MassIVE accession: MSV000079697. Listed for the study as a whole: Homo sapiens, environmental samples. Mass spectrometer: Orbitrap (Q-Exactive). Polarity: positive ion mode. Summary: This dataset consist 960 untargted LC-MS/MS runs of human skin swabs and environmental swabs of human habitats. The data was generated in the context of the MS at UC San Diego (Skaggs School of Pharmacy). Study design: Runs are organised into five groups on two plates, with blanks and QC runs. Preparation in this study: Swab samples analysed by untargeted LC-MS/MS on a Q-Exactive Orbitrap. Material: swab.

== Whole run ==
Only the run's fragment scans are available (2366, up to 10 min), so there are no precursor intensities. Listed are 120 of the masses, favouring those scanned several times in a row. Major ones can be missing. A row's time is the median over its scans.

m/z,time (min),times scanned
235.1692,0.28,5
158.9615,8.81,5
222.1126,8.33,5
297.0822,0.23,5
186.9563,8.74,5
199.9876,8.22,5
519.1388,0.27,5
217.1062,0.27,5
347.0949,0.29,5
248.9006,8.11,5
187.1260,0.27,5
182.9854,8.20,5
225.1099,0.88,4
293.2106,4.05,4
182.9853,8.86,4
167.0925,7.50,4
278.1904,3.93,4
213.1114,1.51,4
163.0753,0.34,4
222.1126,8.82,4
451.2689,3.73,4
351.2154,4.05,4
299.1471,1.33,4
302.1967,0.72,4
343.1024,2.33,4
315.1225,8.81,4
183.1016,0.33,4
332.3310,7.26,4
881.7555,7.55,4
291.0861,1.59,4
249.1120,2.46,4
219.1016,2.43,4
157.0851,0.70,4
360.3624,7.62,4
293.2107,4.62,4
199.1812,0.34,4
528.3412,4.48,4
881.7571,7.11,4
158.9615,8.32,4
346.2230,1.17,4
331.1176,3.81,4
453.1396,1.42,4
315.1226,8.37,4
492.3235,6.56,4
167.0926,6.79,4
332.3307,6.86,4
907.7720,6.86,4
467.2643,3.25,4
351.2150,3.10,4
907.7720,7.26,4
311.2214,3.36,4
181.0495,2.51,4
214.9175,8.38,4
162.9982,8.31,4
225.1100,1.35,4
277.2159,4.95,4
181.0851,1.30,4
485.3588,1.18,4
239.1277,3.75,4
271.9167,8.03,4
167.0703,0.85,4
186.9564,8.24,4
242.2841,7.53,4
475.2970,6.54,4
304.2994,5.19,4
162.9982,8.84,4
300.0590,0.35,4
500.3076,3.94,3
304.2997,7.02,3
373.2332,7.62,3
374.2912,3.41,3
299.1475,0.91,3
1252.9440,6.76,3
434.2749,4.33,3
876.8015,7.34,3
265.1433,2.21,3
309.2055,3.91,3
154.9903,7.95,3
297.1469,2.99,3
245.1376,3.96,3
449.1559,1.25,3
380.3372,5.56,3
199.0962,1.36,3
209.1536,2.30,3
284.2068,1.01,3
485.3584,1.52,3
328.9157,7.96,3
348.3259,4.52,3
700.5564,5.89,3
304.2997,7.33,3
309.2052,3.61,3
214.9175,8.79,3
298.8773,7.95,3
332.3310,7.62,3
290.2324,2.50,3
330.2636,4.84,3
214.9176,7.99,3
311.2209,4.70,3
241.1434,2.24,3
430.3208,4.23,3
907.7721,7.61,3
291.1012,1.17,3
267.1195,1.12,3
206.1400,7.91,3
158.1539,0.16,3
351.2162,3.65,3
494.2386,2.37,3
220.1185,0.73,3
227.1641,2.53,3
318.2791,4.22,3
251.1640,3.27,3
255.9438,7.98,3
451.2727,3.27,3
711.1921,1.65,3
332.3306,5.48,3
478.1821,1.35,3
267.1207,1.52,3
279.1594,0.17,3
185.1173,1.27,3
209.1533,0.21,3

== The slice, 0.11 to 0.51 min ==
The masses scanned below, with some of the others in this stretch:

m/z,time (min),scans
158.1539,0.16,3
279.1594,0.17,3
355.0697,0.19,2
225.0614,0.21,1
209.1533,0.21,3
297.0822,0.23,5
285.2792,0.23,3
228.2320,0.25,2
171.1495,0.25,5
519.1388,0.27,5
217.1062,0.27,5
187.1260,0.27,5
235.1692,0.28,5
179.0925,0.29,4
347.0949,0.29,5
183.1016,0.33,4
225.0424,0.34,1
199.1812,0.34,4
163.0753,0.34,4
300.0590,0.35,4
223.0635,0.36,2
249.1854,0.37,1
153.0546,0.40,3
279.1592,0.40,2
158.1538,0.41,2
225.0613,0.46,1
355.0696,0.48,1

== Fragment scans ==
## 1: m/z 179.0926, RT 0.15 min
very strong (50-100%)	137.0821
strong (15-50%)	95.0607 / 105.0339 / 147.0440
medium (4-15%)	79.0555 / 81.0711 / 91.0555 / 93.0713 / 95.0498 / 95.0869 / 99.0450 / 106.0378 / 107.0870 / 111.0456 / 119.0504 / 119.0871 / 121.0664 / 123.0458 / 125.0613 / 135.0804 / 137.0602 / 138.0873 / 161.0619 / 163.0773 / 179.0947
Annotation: Mass differences fit C2H2O to 137.0821. Ion formula probably C8H11N4O+. A better scan would help confirm this. Estimated probability 0.78.

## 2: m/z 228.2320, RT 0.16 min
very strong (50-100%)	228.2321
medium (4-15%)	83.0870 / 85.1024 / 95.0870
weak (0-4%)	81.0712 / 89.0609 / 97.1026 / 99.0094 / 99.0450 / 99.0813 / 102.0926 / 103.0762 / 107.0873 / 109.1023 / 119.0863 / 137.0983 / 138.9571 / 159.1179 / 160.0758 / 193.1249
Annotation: Assigned ions: 109.1023 C8H13+, 99.0813 C6H11O+. Ion formula probably C14H30NO+.

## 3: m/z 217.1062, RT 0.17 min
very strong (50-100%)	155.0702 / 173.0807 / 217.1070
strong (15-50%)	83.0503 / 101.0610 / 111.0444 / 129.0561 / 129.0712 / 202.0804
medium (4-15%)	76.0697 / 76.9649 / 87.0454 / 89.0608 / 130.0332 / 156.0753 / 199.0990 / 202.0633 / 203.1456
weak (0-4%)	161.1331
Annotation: Ion formula probably C9H14N4NaO+. The call may need more than this one scan.

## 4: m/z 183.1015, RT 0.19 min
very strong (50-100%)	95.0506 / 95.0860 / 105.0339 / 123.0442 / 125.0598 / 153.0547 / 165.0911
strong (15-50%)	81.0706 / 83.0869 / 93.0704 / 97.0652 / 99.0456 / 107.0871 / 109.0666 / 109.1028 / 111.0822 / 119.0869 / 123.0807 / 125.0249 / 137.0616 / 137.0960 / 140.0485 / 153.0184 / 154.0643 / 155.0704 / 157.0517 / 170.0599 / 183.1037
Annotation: Mass differences fit H2O to 165.0911, C2H4 to 155.0704, CH2O2 to 137.0960. Ion C10H15O3+, likely [M+H]+ of C10H14O3; structure open. Estimated probability 0.84.

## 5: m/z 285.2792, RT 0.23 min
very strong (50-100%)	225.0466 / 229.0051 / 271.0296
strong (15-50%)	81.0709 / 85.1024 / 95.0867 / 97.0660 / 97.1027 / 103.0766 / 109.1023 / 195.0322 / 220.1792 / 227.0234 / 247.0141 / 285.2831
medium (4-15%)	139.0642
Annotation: Assigned ions: 109.1023 C8H13+, 81.0709 C6H9+. Ion formula probably C18H37O2+. Much of the strong signal is not assigned to this ion.

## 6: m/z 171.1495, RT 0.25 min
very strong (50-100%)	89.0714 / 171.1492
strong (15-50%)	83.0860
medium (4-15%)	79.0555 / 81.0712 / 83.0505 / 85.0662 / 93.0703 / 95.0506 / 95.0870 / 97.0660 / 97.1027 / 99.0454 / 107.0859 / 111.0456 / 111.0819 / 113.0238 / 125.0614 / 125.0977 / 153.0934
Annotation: Ion C9H19N2O+, likely [M+H]+ of C9H18N2O; structure open. Estimated probability 0.88.
Chance of each structure for C9H18N2O [M+H]+: 3-Cyclohexyl-1,1-dimethylurea, CN(C)C(=O)NC1CCCCC1 (0.24); 1-Cyclohexyl-3-ethylurea, CCNC(=O)NC1CCCCC1 (0.05); none of these (0.71)

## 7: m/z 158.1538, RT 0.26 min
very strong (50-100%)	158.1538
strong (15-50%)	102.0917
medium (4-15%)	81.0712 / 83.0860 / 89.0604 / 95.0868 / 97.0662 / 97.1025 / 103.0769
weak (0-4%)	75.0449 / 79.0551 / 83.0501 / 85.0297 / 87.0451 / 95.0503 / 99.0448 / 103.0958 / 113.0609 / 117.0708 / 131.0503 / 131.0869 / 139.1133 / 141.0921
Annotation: Mass differences fit C4H8 to 102.0917. Ion C9H20NO+, likely [M+H]+ of C9H19NO; structure open. Estimated probability 0.85.

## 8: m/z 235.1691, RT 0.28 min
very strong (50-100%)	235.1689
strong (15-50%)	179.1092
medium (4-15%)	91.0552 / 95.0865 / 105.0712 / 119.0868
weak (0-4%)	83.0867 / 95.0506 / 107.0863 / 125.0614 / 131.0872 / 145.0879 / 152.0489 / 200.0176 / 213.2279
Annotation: The ion is C15H23O2+.

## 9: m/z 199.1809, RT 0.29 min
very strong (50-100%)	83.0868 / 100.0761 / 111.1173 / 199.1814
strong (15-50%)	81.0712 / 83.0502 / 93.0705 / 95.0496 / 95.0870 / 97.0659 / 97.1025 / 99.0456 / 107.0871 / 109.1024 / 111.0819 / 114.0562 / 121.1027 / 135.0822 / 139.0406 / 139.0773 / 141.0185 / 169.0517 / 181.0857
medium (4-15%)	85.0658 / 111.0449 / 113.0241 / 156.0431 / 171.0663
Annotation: Ion formula probably C11H23N2O+. Another ion of the same compound would help confirm this.

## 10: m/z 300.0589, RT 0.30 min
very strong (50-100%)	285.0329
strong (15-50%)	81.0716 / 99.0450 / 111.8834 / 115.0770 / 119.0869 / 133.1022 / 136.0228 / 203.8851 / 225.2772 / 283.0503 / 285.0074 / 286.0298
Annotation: Reads as siloxane background ion. A better scan would help confirm this. Estimated probability 0.93.

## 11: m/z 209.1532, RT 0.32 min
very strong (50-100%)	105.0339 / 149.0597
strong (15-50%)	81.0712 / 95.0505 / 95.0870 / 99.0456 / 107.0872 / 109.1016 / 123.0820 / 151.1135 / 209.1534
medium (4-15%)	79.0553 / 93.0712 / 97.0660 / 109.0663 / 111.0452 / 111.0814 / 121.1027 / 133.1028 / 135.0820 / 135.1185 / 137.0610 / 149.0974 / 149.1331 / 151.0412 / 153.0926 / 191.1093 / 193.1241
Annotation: The ion is C13H21O2+. A better scan would help confirm this.

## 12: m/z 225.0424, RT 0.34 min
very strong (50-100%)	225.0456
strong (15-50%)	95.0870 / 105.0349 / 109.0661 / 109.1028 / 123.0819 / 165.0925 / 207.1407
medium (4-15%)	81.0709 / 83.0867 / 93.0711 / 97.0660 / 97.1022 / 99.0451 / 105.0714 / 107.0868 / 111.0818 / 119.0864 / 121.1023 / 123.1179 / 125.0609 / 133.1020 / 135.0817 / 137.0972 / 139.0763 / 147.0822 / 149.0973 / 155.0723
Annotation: By mass alone: 99.0451 C5H7O2+, 81.0709 C6H9+. No formula scored well. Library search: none.

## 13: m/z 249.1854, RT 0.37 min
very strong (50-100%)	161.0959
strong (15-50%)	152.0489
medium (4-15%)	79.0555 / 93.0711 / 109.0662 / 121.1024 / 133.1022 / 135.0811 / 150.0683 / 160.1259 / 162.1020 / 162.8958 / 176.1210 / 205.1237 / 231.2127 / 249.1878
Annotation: Ion C16H25O2+, likely [M+H]+ of C16H24O2; structure open. A better scan would help confirm this. Estimated probability 0.87.

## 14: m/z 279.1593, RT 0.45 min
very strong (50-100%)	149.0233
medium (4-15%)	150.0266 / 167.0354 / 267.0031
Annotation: [M+H]+ of C16H22O4; a weak lead is Dibutyl phthalate, CCCCOC(=O)c1ccccc1C(=O)OCCCC or something close to it. Estimated probability 0.58. Likely class: Benzene and substituted derivatives. A better scan would help confirm this.

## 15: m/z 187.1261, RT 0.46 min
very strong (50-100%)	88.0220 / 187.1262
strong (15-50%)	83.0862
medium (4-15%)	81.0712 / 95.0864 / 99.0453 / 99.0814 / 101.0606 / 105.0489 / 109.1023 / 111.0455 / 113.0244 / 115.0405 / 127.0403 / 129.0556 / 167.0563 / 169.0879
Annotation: Likely 3-cyclohexyl-1,1-dimethylthiourea, CN(C)C(=S)NC1CCCCC1 (C9H18N2S, [M+H]+). A better scan would help confirm this. Estimated probability 0.71.
Chance of each structure for C9H18N2S [M+H]+: 3-cyclohexyl-1,1-dimethylthiourea, CN(C)C(=S)NC1CCCCC1 (0.71); none of these (0.29)

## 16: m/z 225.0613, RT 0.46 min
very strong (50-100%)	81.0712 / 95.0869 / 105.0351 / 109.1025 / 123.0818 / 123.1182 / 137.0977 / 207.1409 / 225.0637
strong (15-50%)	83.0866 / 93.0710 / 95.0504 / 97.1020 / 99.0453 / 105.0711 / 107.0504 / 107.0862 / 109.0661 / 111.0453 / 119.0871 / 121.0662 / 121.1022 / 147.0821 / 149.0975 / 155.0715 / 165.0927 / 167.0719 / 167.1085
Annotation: No formula scored well. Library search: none.

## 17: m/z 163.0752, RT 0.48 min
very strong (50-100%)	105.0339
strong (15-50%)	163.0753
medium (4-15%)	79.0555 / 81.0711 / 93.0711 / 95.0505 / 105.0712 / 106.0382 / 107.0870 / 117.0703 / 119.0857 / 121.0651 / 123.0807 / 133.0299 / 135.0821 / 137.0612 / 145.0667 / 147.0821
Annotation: Ion C10H11O2+, likely [M+H]+ of C10H10O2; structure open. A better scan would help confirm this. Estimated probability 0.93.
Chance of each structure for C10H10O2 [M+H]+: Allyl benzoate, C=CCOC(=O)c1ccccc1 (0.29); Benzoylacetone, CC(=O)CC(=O)c1ccccc1 (0.16); cyclopropyl benzoate, O=C(OC1CC1)c1ccccc1 (0.10); none of these (0.45)

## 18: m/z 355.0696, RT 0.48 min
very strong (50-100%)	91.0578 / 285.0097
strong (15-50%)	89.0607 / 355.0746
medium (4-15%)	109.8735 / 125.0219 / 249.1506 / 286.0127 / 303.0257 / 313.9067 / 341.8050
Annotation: Reads as siloxane background ion. A better scan would help confirm this. Estimated probability 0.93.

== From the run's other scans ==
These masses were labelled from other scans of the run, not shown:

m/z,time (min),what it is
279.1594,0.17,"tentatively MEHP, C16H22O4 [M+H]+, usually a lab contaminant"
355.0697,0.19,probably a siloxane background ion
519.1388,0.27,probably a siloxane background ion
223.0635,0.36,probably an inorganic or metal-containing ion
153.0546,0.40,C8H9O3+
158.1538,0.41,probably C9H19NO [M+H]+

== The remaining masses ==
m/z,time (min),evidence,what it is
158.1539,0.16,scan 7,probably C9H19NO [M+H]+
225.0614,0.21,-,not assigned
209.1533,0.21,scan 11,probably C13H21O2+
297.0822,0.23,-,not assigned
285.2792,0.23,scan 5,tentatively C18H37O2+ (the spectrum may be mixed)
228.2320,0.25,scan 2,tentatively C14H30NO+
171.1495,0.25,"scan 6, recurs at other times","probably C9H18N2O [M+H]+ (perhaps background, or a peak's tail)"
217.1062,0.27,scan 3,tentatively C9H14N4NaO+
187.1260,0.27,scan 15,"likely 3-cyclohexyl-1,1-dimethylthiourea, C9H18N2S [M+H]+"
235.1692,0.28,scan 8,probably C15H23O2+
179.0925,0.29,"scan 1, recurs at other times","tentatively C8H11N4O+ (perhaps background, or a peak's tail)"
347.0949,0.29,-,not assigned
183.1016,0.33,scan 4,probably C10H14O3 [M+H]+
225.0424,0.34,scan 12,not assigned
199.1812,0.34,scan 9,tentatively C11H23N2O+
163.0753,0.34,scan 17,probably C10H10O2 [M+H]+
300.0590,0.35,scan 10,probably a siloxane background ion
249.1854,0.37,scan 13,probably C16H24O2 [M+H]+
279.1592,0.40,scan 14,"tentatively Dibutyl phthalate or an isomer, C16H22O4 [M+H]+, usually a lab contaminant"
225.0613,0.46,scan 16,not assigned
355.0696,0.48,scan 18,probably a siloxane background ion